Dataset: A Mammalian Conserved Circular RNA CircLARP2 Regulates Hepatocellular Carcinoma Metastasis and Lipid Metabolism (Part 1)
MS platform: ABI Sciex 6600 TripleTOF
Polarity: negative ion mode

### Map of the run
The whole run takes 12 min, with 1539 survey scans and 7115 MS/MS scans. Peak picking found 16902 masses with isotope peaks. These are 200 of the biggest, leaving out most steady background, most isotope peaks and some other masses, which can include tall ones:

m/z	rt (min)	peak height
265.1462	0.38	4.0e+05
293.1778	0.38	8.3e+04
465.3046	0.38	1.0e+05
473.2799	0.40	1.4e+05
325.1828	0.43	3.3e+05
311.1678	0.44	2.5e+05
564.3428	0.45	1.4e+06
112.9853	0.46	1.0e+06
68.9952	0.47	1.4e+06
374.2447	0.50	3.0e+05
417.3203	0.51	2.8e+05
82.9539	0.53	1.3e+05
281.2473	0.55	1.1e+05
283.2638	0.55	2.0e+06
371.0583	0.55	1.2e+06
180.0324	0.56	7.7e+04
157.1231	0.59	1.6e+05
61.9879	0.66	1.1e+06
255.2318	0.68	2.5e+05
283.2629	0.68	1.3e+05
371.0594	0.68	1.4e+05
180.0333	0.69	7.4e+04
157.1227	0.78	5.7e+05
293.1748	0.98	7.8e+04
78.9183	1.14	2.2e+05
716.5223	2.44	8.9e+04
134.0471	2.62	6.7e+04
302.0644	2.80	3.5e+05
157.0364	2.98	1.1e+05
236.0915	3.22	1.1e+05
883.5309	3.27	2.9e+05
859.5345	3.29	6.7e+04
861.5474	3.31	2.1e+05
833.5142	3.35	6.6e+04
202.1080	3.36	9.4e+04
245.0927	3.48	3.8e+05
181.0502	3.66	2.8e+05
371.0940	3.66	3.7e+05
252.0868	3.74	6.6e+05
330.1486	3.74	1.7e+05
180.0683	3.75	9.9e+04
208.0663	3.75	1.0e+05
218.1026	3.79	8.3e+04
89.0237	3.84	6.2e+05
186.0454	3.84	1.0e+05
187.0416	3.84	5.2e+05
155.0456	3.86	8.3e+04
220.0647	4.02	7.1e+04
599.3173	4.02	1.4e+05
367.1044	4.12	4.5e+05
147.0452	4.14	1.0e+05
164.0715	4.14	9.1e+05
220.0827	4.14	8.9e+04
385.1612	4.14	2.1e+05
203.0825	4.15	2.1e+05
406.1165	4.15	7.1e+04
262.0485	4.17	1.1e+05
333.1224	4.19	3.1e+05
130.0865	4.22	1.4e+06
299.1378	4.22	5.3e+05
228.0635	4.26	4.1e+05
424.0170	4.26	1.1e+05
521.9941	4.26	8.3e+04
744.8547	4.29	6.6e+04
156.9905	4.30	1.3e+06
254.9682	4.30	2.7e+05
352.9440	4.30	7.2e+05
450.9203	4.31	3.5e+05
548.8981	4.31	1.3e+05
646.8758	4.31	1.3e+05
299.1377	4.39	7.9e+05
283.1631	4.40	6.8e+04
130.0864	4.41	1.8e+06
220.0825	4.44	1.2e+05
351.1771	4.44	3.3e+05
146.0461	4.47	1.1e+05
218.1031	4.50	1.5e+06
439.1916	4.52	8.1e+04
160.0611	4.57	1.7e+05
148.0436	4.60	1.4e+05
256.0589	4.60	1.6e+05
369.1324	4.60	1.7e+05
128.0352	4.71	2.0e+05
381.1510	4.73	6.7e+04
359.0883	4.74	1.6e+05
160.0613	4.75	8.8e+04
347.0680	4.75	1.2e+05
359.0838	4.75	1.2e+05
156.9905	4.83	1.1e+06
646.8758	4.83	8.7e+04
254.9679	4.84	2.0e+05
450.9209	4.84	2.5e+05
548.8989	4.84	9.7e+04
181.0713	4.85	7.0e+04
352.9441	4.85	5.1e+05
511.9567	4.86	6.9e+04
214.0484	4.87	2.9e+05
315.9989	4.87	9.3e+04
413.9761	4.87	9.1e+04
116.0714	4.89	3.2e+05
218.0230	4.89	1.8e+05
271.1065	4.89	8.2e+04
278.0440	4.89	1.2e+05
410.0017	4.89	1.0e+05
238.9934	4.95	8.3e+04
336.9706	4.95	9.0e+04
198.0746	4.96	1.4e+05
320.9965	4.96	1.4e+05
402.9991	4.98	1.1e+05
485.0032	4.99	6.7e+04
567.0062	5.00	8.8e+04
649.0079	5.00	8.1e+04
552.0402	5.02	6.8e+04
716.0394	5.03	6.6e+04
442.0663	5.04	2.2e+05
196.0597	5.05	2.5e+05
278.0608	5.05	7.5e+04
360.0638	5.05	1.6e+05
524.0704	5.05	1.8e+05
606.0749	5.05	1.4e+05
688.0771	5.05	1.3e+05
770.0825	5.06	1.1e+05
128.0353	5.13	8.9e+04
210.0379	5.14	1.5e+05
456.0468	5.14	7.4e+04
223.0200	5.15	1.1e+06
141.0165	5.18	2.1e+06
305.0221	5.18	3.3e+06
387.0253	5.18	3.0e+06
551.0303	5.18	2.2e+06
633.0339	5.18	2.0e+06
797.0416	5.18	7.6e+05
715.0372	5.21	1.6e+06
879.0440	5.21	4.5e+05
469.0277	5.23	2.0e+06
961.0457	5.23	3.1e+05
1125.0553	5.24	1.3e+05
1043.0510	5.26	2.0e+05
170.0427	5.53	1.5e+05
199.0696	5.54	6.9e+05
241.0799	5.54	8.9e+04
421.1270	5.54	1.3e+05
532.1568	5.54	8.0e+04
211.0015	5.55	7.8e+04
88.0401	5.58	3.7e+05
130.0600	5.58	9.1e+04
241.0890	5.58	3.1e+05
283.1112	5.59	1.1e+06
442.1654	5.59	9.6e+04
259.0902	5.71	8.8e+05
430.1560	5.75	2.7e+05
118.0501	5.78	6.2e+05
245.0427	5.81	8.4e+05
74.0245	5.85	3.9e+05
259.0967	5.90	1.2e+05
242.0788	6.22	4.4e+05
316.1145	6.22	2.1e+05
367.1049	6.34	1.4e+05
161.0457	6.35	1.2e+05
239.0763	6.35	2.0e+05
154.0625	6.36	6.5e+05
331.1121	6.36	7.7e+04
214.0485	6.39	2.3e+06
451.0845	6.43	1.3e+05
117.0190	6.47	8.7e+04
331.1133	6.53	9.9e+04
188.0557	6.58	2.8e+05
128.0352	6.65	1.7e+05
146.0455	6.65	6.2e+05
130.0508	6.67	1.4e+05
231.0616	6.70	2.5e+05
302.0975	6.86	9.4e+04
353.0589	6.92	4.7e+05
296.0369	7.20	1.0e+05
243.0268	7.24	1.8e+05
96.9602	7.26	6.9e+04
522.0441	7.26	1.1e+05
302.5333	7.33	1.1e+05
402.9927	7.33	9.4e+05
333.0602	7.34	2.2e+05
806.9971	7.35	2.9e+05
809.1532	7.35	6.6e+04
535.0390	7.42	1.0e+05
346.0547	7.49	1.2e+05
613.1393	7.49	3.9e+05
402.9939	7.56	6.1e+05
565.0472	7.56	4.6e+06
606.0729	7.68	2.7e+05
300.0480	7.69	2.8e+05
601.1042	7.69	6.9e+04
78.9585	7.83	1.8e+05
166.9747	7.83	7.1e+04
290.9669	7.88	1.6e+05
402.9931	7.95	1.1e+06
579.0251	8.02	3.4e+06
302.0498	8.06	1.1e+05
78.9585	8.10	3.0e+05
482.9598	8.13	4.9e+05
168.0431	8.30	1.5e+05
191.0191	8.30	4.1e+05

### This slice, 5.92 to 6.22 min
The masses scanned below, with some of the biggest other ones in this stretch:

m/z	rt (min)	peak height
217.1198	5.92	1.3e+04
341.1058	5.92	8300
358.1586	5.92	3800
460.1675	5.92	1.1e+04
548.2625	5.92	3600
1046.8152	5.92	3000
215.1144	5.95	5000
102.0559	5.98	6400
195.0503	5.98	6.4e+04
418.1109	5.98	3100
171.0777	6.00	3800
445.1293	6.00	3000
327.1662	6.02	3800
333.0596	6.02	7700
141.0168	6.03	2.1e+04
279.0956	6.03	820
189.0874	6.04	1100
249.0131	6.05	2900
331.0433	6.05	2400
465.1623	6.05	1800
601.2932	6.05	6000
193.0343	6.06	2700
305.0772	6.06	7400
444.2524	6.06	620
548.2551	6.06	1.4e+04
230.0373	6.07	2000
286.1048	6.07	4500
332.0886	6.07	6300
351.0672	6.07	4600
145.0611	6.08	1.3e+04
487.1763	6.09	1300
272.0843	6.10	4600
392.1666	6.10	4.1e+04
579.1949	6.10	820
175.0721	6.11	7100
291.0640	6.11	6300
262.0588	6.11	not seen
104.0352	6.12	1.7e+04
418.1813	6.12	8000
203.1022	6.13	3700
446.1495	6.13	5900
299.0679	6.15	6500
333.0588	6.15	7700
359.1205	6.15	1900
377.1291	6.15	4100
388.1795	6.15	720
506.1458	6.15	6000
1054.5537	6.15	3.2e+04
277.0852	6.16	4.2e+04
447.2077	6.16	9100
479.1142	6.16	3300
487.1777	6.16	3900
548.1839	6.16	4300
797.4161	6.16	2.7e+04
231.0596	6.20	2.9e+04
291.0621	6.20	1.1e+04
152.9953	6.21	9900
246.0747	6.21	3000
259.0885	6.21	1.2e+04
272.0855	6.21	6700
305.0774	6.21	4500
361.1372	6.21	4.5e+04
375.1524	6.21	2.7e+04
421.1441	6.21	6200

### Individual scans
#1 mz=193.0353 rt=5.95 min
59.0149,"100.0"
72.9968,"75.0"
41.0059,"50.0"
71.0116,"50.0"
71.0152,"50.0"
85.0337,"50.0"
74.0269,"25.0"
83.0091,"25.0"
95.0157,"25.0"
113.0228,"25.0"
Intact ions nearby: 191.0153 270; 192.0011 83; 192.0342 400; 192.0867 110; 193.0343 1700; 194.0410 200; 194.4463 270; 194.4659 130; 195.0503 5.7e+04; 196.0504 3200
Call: C6H9O7-; most likely C6H10O7 as [M-H]-. No structure assigned. Some main peaks are unassigned, so the spectrum may be mixed.

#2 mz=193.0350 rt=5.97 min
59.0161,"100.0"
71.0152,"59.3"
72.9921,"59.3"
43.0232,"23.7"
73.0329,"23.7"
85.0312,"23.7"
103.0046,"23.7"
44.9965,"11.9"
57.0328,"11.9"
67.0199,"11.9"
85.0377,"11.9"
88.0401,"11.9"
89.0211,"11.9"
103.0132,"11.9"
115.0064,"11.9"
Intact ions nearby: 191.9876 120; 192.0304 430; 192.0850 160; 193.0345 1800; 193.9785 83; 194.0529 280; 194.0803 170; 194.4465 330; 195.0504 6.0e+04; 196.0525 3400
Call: The ion is C6H9O7-. This scan alone may not settle the call. Some main peaks are unassigned, so the spectrum may be mixed.

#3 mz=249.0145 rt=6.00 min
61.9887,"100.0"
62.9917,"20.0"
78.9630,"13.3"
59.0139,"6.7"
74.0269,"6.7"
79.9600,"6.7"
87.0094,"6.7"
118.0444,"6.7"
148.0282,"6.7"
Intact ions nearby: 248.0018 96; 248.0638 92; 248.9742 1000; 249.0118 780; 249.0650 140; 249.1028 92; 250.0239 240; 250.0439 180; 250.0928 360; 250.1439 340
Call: Low-mass fragments fit 87.0094 C3H3O3-, 59.0139 C2H3O2-. No formula scored well. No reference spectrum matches. The spectrum may be mixed.

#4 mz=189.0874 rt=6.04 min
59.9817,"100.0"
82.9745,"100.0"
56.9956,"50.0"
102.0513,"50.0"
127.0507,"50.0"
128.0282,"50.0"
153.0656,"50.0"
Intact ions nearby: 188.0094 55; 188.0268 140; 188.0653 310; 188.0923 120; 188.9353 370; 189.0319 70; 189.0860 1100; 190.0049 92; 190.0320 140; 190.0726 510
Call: Tentative composition C7H13N2O4-. This scan alone may not settle the call. Some main peaks are unassigned, so the spectrum may be mixed.

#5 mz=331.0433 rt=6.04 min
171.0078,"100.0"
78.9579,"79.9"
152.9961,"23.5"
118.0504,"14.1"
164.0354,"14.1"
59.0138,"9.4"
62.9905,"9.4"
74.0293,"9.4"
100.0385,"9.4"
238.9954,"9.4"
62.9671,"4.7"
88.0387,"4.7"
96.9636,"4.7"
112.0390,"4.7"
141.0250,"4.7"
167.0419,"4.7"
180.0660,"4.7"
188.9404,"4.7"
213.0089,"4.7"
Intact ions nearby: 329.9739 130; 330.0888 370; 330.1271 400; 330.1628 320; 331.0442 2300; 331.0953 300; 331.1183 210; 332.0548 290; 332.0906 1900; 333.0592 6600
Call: C9H16O11P-; most likely C9H17O11P as [M-H]-. No structure assigned. This scan alone may not settle the call. (p = 0.87).
Peak assignments: 59.0138: C2H3O2- | 78.9579: O3P- | 152.9961: C3H6O5P- | 171.0078: C3H8O6P- | 238.9954: C6H8O8P- loss of C3H8O3

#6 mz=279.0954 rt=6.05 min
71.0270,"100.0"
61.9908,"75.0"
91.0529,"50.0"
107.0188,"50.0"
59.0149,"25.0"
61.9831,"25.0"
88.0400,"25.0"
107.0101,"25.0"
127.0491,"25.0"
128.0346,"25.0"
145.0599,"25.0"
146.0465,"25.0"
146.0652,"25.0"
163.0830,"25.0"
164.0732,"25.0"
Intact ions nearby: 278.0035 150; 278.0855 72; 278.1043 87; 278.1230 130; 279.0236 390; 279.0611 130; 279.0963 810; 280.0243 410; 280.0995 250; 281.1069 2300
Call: Low-mass fragments fit 88.0400 C3H6NO2-, 59.0149 C2H3O2-. No formula scored well. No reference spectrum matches.

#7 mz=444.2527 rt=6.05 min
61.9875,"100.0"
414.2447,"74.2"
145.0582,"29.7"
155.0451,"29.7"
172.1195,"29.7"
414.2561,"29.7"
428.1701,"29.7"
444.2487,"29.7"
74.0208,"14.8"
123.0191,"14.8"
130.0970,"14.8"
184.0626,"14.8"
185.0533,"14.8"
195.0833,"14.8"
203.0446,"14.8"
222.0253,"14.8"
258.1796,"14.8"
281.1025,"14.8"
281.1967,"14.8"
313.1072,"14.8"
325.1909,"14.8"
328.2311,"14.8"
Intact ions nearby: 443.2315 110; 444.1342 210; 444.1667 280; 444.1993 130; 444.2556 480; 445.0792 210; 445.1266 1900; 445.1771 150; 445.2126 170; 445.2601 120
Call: Precursor loses CH2O to 414.2447. Low-mass fragments fit 172.1195 C6H14N5O-. No formula scored well. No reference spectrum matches. The spectrum may be mixed.

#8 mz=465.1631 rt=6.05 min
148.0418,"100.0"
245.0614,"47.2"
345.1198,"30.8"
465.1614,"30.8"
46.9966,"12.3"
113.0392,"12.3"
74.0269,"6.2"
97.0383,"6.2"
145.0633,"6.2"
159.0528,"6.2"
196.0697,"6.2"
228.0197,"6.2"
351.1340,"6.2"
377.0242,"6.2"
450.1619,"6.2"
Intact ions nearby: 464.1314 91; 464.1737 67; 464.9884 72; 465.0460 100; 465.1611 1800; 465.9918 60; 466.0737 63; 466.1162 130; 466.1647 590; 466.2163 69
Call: No formula scored well. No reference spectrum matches.

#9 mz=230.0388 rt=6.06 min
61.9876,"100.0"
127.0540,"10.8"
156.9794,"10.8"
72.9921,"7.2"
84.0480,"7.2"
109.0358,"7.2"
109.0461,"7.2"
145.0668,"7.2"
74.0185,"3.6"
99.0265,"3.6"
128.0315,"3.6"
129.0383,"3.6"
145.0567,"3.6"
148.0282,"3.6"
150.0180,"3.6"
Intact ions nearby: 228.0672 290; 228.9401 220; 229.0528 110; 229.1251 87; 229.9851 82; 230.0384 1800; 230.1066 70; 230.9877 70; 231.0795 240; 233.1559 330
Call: Low-mass fragments fit 72.9921 C2HO3-. Tentative formulas, best first: C8H6F2N3O3- 0.23. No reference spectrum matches.

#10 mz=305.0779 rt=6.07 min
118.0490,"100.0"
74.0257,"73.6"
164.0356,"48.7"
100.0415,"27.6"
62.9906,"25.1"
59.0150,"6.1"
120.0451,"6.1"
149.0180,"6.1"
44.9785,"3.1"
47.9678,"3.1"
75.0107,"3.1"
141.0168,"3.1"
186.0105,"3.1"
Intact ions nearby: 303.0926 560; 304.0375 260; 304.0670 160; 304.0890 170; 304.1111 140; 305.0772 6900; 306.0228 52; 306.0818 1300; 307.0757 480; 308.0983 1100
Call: Low-mass fragments fit 100.0415 C4H6NO2-, 74.0257 C2H4NO2-, 59.0150 C2H3O2-. Often a marker: 74.0257 (glycinate); isomers are possible. No formula scored well. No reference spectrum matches.

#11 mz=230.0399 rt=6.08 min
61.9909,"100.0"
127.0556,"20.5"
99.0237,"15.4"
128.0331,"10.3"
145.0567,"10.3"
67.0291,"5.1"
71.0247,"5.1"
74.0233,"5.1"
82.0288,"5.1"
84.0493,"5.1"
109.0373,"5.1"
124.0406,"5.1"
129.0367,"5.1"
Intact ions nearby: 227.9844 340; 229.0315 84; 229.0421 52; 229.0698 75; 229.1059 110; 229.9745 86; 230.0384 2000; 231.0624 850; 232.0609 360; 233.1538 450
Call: Low-mass fragments fit 127.0556 C10H7-, 71.0247 C2H3N2O-, 67.0291 C3H3N2-. No formula scored well. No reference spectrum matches.

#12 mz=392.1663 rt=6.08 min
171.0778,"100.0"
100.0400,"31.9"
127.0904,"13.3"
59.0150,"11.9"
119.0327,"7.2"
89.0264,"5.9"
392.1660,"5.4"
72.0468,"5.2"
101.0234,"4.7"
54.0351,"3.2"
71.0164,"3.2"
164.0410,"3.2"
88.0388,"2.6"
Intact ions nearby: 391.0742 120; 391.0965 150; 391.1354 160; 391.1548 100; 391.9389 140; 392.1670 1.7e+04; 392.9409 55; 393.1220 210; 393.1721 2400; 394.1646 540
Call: C15H26N3O9-; most likely C15H27N3O9 as [M-H]-. No structure assigned. (p = 0.99). Likely class: Organooxygen compounds.
Peak assignments: 59.0150: C2H3O2- | 72.0468: C3H6NO- | 100.0400: C4H6NO2- | 101.0234: C4H5O3- | 171.0778: C7H11N2O3- | 392.1660: precursor
Chance of each structure for C15H27N3O9 [M-H]-: CC(=O)NC1C(OC(C)C(N)C(=O)NC(C)C(=O)O)OC(CO)C(O)C1O (in silico) (0.09) | CC(=O)NC1C(OC(C)C(NC(=O)C(C)N)C(=O)O)OC(CO)C(O)C1O (in silico) (0.05) | other (0.86)

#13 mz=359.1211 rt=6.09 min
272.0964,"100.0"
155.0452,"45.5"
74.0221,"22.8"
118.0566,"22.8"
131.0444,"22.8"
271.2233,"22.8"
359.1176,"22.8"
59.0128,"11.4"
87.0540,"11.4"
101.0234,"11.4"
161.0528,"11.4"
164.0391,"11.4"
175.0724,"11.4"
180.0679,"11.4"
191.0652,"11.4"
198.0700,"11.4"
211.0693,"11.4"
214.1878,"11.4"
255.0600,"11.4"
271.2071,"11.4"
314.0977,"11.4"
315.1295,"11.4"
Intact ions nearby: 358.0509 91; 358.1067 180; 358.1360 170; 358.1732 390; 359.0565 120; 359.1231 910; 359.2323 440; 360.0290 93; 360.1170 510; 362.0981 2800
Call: Precursor loses CO2 to 315.1295, CH3NO to 314.0977. Low-mass fragments fit 59.0128 C2H3O2-. No formula scored well. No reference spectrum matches.

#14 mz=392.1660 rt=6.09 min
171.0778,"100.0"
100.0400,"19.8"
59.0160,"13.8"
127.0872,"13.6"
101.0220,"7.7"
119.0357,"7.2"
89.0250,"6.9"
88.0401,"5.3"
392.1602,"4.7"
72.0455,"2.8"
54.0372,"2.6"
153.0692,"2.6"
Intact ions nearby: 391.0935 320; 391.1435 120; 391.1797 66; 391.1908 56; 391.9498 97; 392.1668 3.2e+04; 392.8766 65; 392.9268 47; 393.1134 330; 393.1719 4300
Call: C15H26N3O9-; most likely C15H27N3O9 as [M-H]-. No structure assigned. (p = 0.99). Likely class: Organooxygen compounds.
Peak assignments: 88.0401: C3H6NO2- | 89.0250: C3H5O3- | 100.0400: C4H6NO2- | 119.0357: C4H7O4- | 127.0872: C6H11N2O- | 171.0778: C7H11N2O3-
Chance of each structure for C15H27N3O9 [M-H]-: CC(=O)NC1C(OC(C)C(N)C(=O)NC(C)C(=O)O)OC(CO)C(O)C1O (in silico) (0.09) | CC(=O)NC1C(OC(C)C(NC(=O)C(C)N)C(=O)O)OC(CO)C(O)C1O (in silico) (0.05) | other (0.86)

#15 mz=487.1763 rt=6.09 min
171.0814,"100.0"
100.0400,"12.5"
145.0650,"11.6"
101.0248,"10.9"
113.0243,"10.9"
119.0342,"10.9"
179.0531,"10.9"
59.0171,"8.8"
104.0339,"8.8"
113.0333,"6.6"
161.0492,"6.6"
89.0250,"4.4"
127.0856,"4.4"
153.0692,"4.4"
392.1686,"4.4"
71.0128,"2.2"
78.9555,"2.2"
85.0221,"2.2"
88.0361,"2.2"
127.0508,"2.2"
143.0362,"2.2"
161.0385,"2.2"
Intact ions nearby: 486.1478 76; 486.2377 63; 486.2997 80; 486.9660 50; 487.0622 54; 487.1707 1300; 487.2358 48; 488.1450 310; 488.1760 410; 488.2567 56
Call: Low-mass fragments fit 113.0243 C5H5O3-, 101.0248 C4H5O3-. No formula scored well. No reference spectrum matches.

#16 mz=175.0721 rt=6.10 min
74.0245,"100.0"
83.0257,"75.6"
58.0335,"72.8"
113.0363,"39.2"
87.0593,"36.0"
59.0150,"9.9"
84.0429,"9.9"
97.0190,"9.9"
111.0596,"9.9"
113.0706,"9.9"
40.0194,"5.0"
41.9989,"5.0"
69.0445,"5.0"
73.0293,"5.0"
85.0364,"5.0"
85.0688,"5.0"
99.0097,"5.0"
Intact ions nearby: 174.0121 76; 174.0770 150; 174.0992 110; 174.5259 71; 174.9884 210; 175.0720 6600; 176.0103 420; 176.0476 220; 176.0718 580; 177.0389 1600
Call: C6H11N2O4-; most likely C6H12N2O4 as [M-H]-. No structure assigned. (p = 0.95). Likely class: Carboxylic acids and derivatives.
Peak assignments: 40.0194: C2H2N- | 41.9989: CNO- | 59.0150: C2H3O2- | 69.0445: C3H5N2- | 73.0293: C3H5O2- | 74.0245: C2H4NO2- | 83.0257: C3H3N2O- loss of C3H8O3 | 99.0097: C4H3O3- loss of C2H8N2O | 113.0363: C4H5N2O2- loss of C2H6O2
Chance of each structure for C6H12N2O4 [M-H]-: Glycyl-dl-threonine, CC(O)C(NC(=O)CN)C(=O)O (0.35) | H-Thr-Gly-OH, CC(O)C(N)C(=O)NCC(=O)O (0.05) | other (0.60)

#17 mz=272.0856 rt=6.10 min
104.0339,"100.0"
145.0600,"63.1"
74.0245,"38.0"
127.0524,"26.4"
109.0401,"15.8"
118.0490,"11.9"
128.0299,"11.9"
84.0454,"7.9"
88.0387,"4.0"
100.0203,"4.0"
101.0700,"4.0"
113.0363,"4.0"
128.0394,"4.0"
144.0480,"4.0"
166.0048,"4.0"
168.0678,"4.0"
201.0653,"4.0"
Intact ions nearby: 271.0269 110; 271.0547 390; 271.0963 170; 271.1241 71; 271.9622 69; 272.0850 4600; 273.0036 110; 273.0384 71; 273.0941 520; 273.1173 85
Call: Low-mass fragments fit 84.0454 C4H6NO-, 74.0245 C2H4NO2-. Often a marker: 74.0245 (glycinate); isomers are possible. No formula scored well. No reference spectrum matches.

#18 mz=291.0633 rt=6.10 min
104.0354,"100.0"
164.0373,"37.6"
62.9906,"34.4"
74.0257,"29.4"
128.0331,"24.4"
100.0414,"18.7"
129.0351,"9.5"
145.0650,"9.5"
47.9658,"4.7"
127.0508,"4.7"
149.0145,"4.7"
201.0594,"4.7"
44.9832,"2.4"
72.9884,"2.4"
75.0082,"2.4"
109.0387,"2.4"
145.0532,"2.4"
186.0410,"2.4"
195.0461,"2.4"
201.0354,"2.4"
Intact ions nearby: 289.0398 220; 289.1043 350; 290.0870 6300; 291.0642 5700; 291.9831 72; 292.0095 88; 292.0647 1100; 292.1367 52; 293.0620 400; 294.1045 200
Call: Low-mass fragments fit 104.0354 C3H6NO3-, 100.0414 C4H6NO2-, 74.0257 C2H4NO2-. Often a marker: 74.0257 (glycinate); isomers are possible. No formula scored well. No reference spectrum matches.

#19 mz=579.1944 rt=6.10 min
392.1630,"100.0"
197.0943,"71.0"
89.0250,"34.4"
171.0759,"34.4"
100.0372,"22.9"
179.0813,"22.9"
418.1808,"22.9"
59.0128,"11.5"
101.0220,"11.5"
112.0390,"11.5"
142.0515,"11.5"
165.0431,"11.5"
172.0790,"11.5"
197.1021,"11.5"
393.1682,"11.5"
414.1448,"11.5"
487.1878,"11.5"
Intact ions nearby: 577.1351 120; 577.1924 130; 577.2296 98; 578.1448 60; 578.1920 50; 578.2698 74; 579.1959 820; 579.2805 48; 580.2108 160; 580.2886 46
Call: Low-mass fragments fit 142.0515 C6H8NO3-, 89.0250 C3H5O3-, 59.0128 C2H3O2-. Often a marker: 89.0250 (lactate); isomers are possible. No formula scored well. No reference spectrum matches.

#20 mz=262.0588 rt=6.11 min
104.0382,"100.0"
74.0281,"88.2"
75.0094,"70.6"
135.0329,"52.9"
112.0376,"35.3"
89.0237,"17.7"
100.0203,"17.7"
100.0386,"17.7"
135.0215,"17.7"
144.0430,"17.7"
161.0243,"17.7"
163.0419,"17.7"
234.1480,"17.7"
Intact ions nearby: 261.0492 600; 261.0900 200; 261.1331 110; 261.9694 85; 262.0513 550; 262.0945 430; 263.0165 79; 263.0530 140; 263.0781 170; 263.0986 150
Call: Low-mass fragments fit 89.0237 C3H5O3-, 75.0094 C2H3O3-. Often a marker: 89.0237 (lactate); isomers are possible. No formula scored well. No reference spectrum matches.

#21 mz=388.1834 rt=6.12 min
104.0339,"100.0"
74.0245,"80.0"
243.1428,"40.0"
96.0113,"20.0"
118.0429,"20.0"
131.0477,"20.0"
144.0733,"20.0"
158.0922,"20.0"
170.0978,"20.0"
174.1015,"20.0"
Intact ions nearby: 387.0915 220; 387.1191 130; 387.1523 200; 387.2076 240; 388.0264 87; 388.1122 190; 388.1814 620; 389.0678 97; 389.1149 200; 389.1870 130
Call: Low-mass fragments fit 170.0978 C12H12N-, 74.0245 C2H4NO2-. Often a marker: 74.0245 (glycinate); isomers are possible. No formula scored well. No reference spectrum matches.

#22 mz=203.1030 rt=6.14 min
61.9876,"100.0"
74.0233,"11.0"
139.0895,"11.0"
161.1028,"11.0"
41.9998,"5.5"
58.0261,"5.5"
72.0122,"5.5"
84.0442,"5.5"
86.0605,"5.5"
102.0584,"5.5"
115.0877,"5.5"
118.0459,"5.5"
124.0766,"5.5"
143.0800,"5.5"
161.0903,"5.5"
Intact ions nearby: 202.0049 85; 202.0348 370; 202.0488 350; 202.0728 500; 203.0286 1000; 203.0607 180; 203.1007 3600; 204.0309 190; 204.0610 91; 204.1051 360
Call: The ion is C8H15N2O4-. (p = 0.97). Likely class: Carboxylic acids and derivatives.
Peak assignments: 41.9998: CNO- | 84.0442: C4H6NO- | 86.0605: C4H8NO- | 115.0877: C5H11N2O- loss of C3H4O3 | 124.0766: C7H10NO- loss of CH5NO3

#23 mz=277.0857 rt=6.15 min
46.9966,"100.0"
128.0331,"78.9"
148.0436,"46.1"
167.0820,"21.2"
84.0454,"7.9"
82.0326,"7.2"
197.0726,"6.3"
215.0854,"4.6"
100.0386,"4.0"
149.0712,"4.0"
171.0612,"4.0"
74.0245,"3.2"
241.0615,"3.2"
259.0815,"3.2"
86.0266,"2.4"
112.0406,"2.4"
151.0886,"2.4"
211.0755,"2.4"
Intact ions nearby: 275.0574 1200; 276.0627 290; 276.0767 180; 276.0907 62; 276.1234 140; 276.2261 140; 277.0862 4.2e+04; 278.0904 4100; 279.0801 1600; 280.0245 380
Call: The ion is C10H17N2O5S-. (p = 0.99). Likely class: Carboxylic acids and derivatives.
Peak assignments: 46.9966: CH3S- | 84.0454: C4H6NO- | 148.0436: C5H10NO2S- | 167.0820: C8H11N2O2- | 215.0854: C9H15N2O2S- loss of CH2O3

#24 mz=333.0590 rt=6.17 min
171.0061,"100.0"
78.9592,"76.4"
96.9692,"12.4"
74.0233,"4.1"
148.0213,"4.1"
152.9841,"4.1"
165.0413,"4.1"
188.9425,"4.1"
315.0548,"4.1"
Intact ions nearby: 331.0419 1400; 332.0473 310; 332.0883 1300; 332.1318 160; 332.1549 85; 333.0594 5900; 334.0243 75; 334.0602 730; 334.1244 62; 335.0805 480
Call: C9H18O11P-; most likely C9H19O11P as [M-H]-. No structure assigned. (p = 0.91).
Peak assignments: 78.9592: O3P- | 96.9692: H2O4P- | 165.0413: C5H9O6- | 171.0061: C3H8O6P-
Chance of each structure for C9H19O11P [M-H]-: Glycerylphosphoinositol, O=P(O)(OCC(O)CO)OC1C(O)C(O)C(O)C(O)C1O (0.10) | O=P(O)(OCC(O)CO)OC1OC(CO)C(O)C(O)C1O (0.03) | other (0.87)

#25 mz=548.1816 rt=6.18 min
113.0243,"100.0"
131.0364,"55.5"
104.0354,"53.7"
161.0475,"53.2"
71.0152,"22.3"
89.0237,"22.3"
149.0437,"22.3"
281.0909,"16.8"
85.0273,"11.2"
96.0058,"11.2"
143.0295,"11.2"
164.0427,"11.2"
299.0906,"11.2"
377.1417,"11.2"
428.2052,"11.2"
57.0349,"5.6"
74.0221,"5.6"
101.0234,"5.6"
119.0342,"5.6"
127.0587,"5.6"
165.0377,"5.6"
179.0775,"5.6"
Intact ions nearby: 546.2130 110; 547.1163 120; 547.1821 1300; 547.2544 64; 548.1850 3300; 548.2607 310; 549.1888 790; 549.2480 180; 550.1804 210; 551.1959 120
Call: Low-mass fragments fit 113.0243 C5H5O3-, 104.0354 C3H6NO3-, 89.0237 C3H5O3-, 71.0152 C3H3O2-, 57.0349 C3H5O-. Often a marker: 113.0243 (hexuronic acid or hexose fragment), 89.0237 (lactate); isomers are possible. No formula scored well. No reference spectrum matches.

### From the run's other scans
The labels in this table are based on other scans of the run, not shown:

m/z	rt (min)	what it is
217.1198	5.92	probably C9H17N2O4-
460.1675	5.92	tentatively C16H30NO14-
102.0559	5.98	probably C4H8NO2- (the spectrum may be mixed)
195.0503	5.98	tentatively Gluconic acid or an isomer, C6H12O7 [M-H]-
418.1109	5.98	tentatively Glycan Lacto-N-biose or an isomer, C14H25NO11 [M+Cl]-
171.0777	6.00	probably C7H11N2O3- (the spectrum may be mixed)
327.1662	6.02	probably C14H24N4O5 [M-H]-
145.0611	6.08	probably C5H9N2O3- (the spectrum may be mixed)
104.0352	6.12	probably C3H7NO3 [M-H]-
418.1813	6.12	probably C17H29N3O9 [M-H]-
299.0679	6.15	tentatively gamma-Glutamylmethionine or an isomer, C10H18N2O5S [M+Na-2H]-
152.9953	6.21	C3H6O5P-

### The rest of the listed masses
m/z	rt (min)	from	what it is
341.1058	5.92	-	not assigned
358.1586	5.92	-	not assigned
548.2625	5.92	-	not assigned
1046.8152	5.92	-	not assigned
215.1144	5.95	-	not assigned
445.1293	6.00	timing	probably [M+NO3]- of the molecule that gives 418.1109 (tentatively Glycan Lacto-N-biose or an isomer)
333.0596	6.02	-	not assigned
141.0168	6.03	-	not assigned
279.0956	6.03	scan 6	not assigned
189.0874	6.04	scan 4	tentatively C7H13N2O4- (the spectrum may be mixed)
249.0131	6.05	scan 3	not assigned
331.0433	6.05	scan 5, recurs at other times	probably C9H17O11P [M-H]- (perhaps background, or a peak's tail)
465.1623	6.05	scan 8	not assigned
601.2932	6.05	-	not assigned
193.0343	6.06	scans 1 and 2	probably C6H10O7 [M-H]- (the spectrum may be mixed)
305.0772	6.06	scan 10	not assigned
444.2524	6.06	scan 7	not assigned
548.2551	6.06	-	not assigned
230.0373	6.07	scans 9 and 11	not assigned
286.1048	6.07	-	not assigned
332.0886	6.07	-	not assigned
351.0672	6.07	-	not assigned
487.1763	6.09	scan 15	not assigned
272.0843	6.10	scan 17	not assigned
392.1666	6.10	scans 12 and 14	probably C15H27N3O9 [M-H]-
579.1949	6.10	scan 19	not assigned
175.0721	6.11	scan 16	probably C6H12N2O4 [M-H]-
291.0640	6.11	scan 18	not assigned
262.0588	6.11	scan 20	not assigned
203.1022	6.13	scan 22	C8H15N2O4-
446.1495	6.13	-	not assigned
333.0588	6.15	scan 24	probably C9H19O11P [M-H]-
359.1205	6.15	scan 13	not assigned
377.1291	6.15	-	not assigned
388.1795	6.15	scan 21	not assigned
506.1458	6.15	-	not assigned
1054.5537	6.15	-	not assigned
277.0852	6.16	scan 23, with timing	probably [M-H]- of the molecule that gives 299.0679 (tentatively gamma-Glutamylmethionine or an isomer)
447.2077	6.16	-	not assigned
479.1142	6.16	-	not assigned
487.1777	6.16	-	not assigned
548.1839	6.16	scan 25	not assigned
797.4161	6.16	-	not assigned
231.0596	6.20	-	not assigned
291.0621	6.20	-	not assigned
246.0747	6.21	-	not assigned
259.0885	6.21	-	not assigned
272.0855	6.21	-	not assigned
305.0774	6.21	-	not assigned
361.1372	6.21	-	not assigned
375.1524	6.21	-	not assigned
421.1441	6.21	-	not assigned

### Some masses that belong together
- At 5.98 min, 2 masses probably come from one molecule, tentatively Glycan Lacto-N-biose or an isomer (C14H25NO11): 418.1109 [M+Cl]- and 445.1293 [M+NO3]-.
- At 6.15 min, 2 masses probably come from one molecule, tentatively gamma-Glutamylmethionine or an isomer (C10H18N2O5S): 299.0679 [M+Na-2H]- and 277.0852 [M-H]-.